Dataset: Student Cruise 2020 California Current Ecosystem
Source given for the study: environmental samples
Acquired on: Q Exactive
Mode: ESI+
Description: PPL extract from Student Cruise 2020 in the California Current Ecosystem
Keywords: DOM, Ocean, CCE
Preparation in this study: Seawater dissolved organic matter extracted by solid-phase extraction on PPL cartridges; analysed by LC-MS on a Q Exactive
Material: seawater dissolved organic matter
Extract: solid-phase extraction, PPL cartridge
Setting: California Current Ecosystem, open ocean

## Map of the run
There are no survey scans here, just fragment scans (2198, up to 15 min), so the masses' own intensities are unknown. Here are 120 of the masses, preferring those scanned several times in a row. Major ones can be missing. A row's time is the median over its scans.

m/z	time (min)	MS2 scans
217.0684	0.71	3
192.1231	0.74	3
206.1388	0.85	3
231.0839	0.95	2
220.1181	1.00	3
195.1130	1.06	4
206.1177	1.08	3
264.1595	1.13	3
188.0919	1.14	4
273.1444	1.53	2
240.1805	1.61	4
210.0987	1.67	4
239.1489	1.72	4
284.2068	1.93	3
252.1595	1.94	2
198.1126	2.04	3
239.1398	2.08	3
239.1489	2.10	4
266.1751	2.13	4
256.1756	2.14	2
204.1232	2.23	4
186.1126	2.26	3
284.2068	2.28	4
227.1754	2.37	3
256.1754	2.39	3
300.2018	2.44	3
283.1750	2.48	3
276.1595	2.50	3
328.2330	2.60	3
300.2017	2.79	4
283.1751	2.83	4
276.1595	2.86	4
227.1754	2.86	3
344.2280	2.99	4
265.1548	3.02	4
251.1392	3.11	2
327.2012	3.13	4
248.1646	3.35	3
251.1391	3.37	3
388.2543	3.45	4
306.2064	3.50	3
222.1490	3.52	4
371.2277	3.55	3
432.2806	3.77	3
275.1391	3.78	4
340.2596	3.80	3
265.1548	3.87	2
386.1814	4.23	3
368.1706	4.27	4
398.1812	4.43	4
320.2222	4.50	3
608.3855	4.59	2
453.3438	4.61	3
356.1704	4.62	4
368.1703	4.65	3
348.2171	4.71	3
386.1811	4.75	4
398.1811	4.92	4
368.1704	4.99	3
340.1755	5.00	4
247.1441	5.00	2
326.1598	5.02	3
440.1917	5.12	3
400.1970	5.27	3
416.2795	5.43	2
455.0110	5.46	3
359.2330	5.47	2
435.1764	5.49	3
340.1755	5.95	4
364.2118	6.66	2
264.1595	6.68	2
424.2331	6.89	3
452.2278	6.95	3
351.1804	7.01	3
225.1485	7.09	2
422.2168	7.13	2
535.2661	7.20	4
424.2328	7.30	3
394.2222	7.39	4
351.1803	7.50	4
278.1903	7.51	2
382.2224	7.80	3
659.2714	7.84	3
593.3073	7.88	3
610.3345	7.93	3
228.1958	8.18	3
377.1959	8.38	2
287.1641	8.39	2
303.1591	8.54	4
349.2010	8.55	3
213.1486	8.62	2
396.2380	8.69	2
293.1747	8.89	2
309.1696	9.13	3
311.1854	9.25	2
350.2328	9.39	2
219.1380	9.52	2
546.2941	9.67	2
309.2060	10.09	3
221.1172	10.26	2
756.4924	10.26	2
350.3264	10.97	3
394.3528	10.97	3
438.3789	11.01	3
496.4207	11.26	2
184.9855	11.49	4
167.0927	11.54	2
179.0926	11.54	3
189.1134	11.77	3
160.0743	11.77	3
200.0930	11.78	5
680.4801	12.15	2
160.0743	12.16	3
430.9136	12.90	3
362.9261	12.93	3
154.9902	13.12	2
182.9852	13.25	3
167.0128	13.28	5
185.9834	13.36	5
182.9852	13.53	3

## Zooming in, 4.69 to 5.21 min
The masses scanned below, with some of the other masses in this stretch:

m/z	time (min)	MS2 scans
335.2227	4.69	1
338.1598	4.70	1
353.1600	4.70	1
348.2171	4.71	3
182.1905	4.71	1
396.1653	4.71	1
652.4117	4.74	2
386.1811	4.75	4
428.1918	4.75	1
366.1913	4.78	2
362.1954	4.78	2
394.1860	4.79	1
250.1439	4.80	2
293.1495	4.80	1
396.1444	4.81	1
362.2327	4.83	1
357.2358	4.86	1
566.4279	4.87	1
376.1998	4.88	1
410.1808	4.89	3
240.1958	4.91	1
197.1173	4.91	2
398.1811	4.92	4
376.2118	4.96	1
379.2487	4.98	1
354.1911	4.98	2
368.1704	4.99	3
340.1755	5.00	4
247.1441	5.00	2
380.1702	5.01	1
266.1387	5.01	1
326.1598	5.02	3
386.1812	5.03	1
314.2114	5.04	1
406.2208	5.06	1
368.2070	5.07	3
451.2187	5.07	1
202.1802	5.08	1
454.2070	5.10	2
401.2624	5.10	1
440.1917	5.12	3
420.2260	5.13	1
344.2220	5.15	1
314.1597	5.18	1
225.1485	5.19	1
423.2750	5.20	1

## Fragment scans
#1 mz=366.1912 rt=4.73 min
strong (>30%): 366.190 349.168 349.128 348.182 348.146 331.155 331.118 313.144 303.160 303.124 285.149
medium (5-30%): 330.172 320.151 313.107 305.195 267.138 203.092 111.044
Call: Composition C19H28NO6+; not identified further.
Fragment ions:
  366.190 C19H28NO6+ precursor
  348.182 C19H26NO5+ (H2O lost)
  331.155 C19H23O5+ (H2O + NH3 lost)
  330.172 C19H24NO4+ (2 H2O lost)
  313.144 C19H21O4+ (2 H2O + NH3 lost)
  303.160 C18H23O4+ (CH5NO2 lost)
  303.124 C17H19O5+
  285.149 C18H21O3+
  267.138 C18H19O2+
  203.092 C9H15O5+ (C10H13NO lost)
  111.044 C6H7O2+

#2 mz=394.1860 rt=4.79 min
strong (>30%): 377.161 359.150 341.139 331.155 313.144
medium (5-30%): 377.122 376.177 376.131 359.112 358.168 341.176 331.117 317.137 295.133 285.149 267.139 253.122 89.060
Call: Composition C20H28NO7+; not identified further.
Fragment ions:
  377.161 C20H25O7+ (NH3 lost)
  376.177 C20H26NO6+ (H2O lost)
  359.150 C20H23O6+ (H2O + NH3 lost)
  341.139 C20H21O5+ (2 H2O + NH3 lost)
  331.155 C19H23O5+ (CH5NO2 lost)
  313.144 C19H21O4+
  295.133 C19H19O3+
  285.149 C18H21O3+ (C2H7NO4 lost)
  267.139 C18H19O2+
  253.122 C17H17O2+
  89.060 C4H9O2+

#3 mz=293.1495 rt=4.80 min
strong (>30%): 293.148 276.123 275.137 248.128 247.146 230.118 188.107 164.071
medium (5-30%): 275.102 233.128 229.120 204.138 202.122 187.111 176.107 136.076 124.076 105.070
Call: Mass differences fit NH3 to 276.123, CH3NO to 248.128, CH2O2 to 247.146. By mass alone: 136.076 C8H10NO+, 124.076 C7H10NO+, 105.070 C8H9+.

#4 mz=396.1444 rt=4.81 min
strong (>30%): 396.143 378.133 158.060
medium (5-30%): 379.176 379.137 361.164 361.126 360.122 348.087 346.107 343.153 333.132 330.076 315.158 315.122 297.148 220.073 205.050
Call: Likely formula C22H21NO6 ([M+H]+, ion C22H22NO6+).

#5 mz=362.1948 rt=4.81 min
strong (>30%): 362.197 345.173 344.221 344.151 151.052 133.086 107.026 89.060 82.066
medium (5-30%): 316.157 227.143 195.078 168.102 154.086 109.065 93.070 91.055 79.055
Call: Best ion formula, uncertain: C14H33ClNO7+. A better scan would help confirm this.
Fragment ions:
  362.197 C14H33ClNO7+ precursor
  195.078 C8H16ClO3+
  168.102 C9H14NO2+
  154.086 C8H12NO2+
  151.052 C6H12ClO2+
  109.065 C7H9O+
  107.026 C4H8ClO+
  93.070 C7H9+
  91.055 C7H7+
  89.060 C4H9O2+
  79.055 C6H7+

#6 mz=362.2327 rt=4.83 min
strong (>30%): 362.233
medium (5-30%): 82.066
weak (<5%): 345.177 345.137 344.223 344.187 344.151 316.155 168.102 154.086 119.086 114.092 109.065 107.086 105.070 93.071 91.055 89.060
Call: Composition C21H32NO4+; not identified further.
Fragment ions:
  362.233 C21H32NO4+ precursor
  344.223 C21H30NO3+ (H2O lost)
  168.102 C9H14NO2+ (C12H18O2 lost)
  154.086 C8H12NO2+
  119.086 C9H11+
  114.092 C6H12NO+
  109.065 C7H9O+
  107.086 C8H11+
  105.070 C8H9+
  93.071 C7H9+
  91.055 C7H7+
  82.066 C5H8N+
Chance of each structure for C21H31NO4 [M+H]+:
  CC#CCC(C)C(O)C=CC1C(O)CC2C1CC1CCCC(C(=O)O)N12 0.09
  CN1C(=O)C=CC2(C)C3CCC4(C)C(O)C(CC(=O)O)CC4C3CCC12 0.03
  CCC1C2CCCCN3C(C4CCC(=O)O4)CC(C4C(C)C(=O)OC14)C23 0.03
  other 0.85

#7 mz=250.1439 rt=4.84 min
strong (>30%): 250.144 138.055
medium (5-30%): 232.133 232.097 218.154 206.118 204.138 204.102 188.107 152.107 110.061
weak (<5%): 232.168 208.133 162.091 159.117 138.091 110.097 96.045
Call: Composition C14H20NO3+; not identified further.
Fragment ions:
  250.144 C14H20NO3+ precursor
  232.133 C14H18NO2+ (H2O lost)
  208.133 C12H18NO2+ (C2H2O lost)
  206.118 C12H16NO2+ (C2H4O lost)
  204.138 C13H18NO+ (CH2O2 lost)
  204.102 C12H14NO2+ (C2H6O lost)
  188.107 C12H14NO+ (C2H6O2 lost)
  162.091 C10H12NO+ (C4H8O2 lost)
  159.117 C12H15+ (C2H5NO3 lost)
  152.107 C9H14NO+ (C5H6O2 lost)
  138.091 C8H12NO+ (C6H8O2 lost)
  138.055 C7H8NO2+ (C7H12O lost)
  110.097 C7H12N+ (C7H8O3 lost)
  110.061 C6H8NO+ (C8H12O2 lost)
  96.045 C5H6NO+ (C9H14O2 lost)

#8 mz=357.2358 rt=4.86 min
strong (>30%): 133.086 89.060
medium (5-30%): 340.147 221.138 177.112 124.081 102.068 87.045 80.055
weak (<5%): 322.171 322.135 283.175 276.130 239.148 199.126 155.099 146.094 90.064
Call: By mass alone: 89.060 C4H9O2+, 87.045 C4H7O2+.

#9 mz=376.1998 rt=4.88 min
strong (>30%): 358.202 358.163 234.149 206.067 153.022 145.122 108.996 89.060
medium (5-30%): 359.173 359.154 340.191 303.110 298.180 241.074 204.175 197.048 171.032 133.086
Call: By mass alone: 145.122 C8H17O2+, 89.060 C4H9O2+. Tentative formulas, best first: C16H31N3O5P+, score 0.19.

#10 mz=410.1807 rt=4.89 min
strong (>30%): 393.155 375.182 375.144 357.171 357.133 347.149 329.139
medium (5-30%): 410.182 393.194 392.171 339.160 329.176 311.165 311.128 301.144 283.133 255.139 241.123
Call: Composition C20H28NO8+; not identified further.
Fragment ions:
  410.182 C20H28NO8+ precursor
  393.155 C20H25O8+ (NH3 lost)
  392.171 C20H26NO7+ (H2O lost)
  375.144 C20H23O7+ (H2O + NH3 lost)
  347.149 C19H23O6+ (CH5NO2 lost)
  329.139 C19H21O5+
  311.128 C19H19O4+
  301.144 C18H21O4+ (C2H7NO4 lost)
  283.133 C18H19O3+
  255.139 C17H19O2+ (C3H9NO6 lost)
  241.123 C16H17O2+ (C4H11NO6 lost)

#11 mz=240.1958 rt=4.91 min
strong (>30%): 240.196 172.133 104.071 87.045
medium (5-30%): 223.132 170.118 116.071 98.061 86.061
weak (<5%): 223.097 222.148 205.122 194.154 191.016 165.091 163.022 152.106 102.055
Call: Likely formula C14H25NO2 ([M+H]+, ion C14H26NO2+).
Fragment ions:
  240.196 C14H26NO2+ precursor
  172.133 C9H18NO2+ (C5H8 lost)
  170.118 C9H16NO2+ (C5H10 lost)
  116.071 C5H10NO2+ (C9H16 lost)
  104.071 C4H10NO2+ (C10H16 lost)
  98.061 C5H8NO+ (C9H18O lost)
  87.045 C4H7O2+ (C10H19N lost)
  86.061 C4H8NO+ (C10H18O lost)
Chance of each structure for C14H25NO2 [M+H]+:
  CC(C)=CCN(CC=C(C)C)CCCC(=O)O (in silico) 0.11
  other 0.89

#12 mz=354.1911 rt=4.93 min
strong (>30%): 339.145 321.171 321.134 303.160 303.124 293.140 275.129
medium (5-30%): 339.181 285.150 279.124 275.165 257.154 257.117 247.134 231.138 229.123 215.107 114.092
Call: Best ion formula, uncertain: C18H28NO6+.

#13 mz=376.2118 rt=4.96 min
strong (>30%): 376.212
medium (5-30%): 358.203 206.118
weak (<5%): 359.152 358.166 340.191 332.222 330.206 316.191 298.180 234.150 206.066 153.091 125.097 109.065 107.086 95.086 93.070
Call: Composition C21H30NO5+; not identified further.
Fragment ions:
  376.212 C21H30NO5+ precursor
  358.203 C21H28NO4+ (H2O lost)
  340.191 C21H26NO3+ (2 H2O lost)
  332.222 C20H30NO3+ (CO2 lost)
  316.191 C19H26NO3+ (C2H4O2 lost)
  234.150 C14H20NO2+ (C7H10O3 lost)
  206.118 C12H16NO2+ (C9H14O3 lost)
  153.091 C9H13O2+
  125.097 C8H13O+
  109.065 C7H9O+
  107.086 C8H11+
  95.086 C7H11+
  93.070 C7H9+

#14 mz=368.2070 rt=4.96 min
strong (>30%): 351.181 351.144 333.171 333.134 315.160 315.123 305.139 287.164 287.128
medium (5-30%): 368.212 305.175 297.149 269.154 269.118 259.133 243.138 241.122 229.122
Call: Likely formula C19H26O6 ([M+NH4]+, ion C19H30NO6+).
Fragment ions:
  368.212 C19H30NO6+ precursor
  351.181 C19H27O6+ (NH3 lost)
  333.171 C19H25O5+ (H2O + NH3 lost)
  315.160 C19H23O4+ (2 H2O + NH3 lost)
  305.175 C18H25O4+ (CH5NO2 lost)
  305.139 C17H21O5+
  297.149 C19H21O3+
  287.164 C18H23O3+
  287.128 C17H19O4+
  269.154 C18H21O2+
  269.118 C17H17O3+
  259.133 C16H19O3+
  243.138 C16H19O2+
  241.122 C16H17O2+

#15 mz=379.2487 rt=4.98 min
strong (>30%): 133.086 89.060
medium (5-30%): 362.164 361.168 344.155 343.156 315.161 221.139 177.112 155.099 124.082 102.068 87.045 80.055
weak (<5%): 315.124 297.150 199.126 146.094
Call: Best ion formula, uncertain: C22H35O5+.
Fragment ions:
  87.045 C4H7O2+

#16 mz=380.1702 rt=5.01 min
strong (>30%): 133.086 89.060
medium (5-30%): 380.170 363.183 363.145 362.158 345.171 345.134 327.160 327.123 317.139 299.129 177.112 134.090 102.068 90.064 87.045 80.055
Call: Composition C19H26NO7+; not identified further.
Fragment ions:
  380.170 C19H26NO7+ precursor
  363.145 C19H23O7+ (NH3 lost)
  345.134 C19H21O6+ (H2O + NH3 lost)
  327.123 C19H19O5+ (2 H2O + NH3 lost)
  317.139 C18H21O5+ (CH5NO2 lost)
  299.129 C18H19O4+
  177.112 C8H17O4+
  89.060 C4H9O2+
  87.045 C4H7O2+

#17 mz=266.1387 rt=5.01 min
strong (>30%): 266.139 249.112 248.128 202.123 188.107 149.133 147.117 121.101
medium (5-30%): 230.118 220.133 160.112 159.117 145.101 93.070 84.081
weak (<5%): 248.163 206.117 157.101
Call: Composition C14H20NO4+; not identified further.
Fragment ions:
  266.139 C14H20NO4+ precursor
  249.112 C14H17O4+ (NH3 lost)
  248.128 C14H18NO3+ (H2O lost)
  230.118 C14H16NO2+ (2 H2O lost)
  206.117 C12H16NO2+ (C2H4O2 lost)
  202.123 C13H16NO+ (CH2O2 + H2O lost)
  188.107 C12H14NO+ (C2H6O3 lost)
  160.112 C11H14N+ (C3H6O4 lost)
  159.117 C12H15+ (C2H5NO4 lost)
  157.101 C12H13+ (C2H7NO4 lost)
  149.133 C11H17+ (C3H3NO4 lost)
  147.117 C11H15+ (C3H5NO4 lost)
  93.070 C7H9+ (C7H11NO4 lost)
  84.081 C5H10N+ (C9H10O4 lost)

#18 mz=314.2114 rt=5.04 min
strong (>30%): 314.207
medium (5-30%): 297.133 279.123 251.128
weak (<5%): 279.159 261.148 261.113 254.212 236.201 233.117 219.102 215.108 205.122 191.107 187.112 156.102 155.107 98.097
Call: By mass alone: 156.102 C8H14NO2+, 155.107 C9H15O2+, 98.097 C6H12N+.

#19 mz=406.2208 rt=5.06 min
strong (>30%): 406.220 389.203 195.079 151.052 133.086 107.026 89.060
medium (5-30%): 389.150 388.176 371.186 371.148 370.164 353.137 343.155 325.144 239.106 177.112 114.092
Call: [M+NH4]+ of C16H33ClO8; best candidate, uncertain: OCCOCCOCCOCCOCCOCCOCCOCCCl. Class: Organooxygen compounds.
Fragment ions:
  406.220 C16H37ClNO8+ precursor
  195.079 C8H16ClO3+
  177.112 C8H17O4+
  151.052 C6H12ClO2+
  107.026 C4H8ClO+
  89.060 C4H9O2+
Chance of each structure for C16H33ClO8 [M+NH4]+:
  OCCOCCOCCOCCOCCOCCOCCOCCCl 0.64
  other 0.36

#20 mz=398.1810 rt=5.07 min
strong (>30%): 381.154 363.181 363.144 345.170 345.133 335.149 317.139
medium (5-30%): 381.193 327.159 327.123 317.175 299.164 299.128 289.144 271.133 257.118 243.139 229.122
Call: Likely formula C19H24O8 ([M+NH4]+, ion C19H28NO8+).

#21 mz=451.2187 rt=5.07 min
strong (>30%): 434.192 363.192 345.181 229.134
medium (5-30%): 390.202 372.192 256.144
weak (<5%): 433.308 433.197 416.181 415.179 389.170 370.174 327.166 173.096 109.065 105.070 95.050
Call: Best ion formula, uncertain: C21H31N4O7+.
Fragment ions:
  434.192 C21H28N3O7+ (NH3 lost)
  372.192 C17H28N2O7+•
  363.192 C19H27N2O5+ (C2H4N2O2 lost)
  345.181 C19H25N2O4+ (C2H6N2O3 lost)
  256.144 C15H18N3O+ (C6H13NO6 lost)
  229.134 C14H17N2O+
  109.065 C7H9O+

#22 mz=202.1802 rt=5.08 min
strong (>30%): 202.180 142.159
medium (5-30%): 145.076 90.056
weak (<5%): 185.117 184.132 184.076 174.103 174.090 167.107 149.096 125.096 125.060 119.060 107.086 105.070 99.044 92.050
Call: Best ion formula, uncertain: C11H24NO2+. This spectrum alone may not be enough to confirm it.
Fragment ions:
  202.180 C11H24NO2+ precursor
  142.159 C9H20N+ (C2H4O2 lost)
  90.056 C3H8NO2+ (C8H16 lost)

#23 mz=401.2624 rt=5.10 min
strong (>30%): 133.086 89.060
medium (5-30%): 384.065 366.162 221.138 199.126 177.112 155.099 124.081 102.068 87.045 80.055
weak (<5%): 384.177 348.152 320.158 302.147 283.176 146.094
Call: By mass alone: 89.060 C4H9O2+, 87.045 C4H7O2+.

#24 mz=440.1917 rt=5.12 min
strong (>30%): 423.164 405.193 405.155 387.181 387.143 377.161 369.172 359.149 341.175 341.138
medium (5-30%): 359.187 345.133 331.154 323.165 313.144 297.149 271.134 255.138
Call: Likely formula C21H26O9 ([M+NH4]+, ion C21H30NO9+).

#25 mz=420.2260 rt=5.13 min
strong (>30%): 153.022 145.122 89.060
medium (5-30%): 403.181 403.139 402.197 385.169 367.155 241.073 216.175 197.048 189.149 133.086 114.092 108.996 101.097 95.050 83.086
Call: By mass alone: 145.122 C8H17O2+, 114.092 C6H12NO+, 101.097 C6H13O+, 95.050 C6H7O+, 89.060 C4H9O2+, 83.086 C6H11+.

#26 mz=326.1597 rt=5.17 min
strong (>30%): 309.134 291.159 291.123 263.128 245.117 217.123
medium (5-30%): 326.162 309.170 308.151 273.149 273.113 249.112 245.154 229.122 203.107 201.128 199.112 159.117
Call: Composition C16H24NO6+; not identified further.
Fragment ions:
  326.162 C16H24NO6+ precursor
  309.134 C16H21O6+ (NH3 lost)
  308.151 C16H22NO5+ (H2O lost)
  291.123 C16H19O5+ (H2O + NH3 lost)
  273.113 C16H17O4+ (2 H2O + NH3 lost)
  263.128 C15H19O4+ (CH5NO2 lost)
  245.117 C15H17O3+
  229.122 C15H17O2+
  217.123 C14H17O2+ (C2H7NO4 lost)
  203.107 C13H15O2+ (C3H9NO4 lost)
  201.128 C14H17O+ (C2H7NO5 lost)
  199.112 C14H15O+
  159.117 C12H15+ (C4H9NO6 lost)

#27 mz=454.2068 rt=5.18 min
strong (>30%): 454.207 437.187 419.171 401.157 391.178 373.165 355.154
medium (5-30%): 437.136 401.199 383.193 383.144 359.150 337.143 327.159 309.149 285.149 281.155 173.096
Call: Likely formula C22H28O9 ([M+NH4]+, ion C22H32NO9+). Class: Prenol lipids.
Fragment ions:
  454.207 C22H32NO9+ precursor
  419.171 C22H27O8+ (H2O + NH3 lost)
  373.165 C21H25O6+
  359.150 C20H23O6+
  355.154 C21H23O5+
  327.159 C20H23O4+
  309.149 C20H21O3+
  285.149 C18H21O3+ (C4H11NO6 lost)
  281.155 C19H21O2+
  173.096 C12H13O+

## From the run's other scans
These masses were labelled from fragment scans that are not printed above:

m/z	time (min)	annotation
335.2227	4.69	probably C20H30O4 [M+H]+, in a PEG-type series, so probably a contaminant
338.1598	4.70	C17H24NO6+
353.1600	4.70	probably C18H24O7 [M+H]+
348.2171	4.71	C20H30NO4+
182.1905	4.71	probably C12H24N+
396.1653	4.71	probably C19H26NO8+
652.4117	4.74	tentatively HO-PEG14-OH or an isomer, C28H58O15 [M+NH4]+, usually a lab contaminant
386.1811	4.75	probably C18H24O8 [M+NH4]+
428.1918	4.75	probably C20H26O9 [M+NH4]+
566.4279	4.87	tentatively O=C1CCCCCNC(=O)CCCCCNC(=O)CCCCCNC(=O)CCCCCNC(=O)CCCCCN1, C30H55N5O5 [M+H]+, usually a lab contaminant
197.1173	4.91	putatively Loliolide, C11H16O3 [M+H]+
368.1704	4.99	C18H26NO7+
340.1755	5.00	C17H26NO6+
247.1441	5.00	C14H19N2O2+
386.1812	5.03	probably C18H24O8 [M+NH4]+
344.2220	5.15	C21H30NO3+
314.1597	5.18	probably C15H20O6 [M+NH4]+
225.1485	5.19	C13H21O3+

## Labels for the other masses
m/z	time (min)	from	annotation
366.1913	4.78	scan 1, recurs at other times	C19H28NO6+ (perhaps background, or a peak's tail)
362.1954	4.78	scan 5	tentatively C14H33ClNO7+
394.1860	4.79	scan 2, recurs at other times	C20H28NO7+ (perhaps background, or a peak's tail)
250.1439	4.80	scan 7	C14H20NO3+
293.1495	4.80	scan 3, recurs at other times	not assigned (perhaps background, or a peak's tail)
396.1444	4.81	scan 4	probably C22H21NO6 [M+H]+
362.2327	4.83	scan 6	C21H32NO4+
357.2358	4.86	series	probably an ethoxylated polymer, one of a series with steps of C2H4O
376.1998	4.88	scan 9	not assigned
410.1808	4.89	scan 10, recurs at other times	C20H28NO8+ (perhaps background, or a peak's tail)
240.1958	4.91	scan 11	probably C14H25NO2 [M+H]+
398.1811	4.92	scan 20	probably C19H24O8 [M+NH4]+
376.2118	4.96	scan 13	C21H30NO5+
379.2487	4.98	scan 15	tentatively C22H35O5+, in a PEG-type series, so probably a contaminant
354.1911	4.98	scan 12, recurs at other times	tentatively C18H28NO6+ (perhaps background, or a peak's tail)
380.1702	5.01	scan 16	C19H26NO7+
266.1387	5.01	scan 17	C14H20NO4+
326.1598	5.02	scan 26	C16H24NO6+
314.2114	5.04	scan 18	not assigned
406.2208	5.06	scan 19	tentatively OCCOCCOCCOCCOCCOCCOCCOCCCl, C16H33ClO8 [M+NH4]+, usually a lab contaminant
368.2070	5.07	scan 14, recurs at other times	probably C19H26O6 [M+NH4]+ (perhaps background, or a peak's tail)
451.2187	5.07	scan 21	tentatively C21H31N4O7+
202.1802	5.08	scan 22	tentatively C11H24NO2+
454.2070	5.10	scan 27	probably C22H28O9 [M+NH4]+
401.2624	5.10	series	probably an ethoxylated polymer, one of a series with steps of C2H4O
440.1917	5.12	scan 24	probably C21H26O9 [M+NH4]+
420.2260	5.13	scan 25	not assigned
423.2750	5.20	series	probably an ethoxylated polymer, one of a series with steps of C2H4O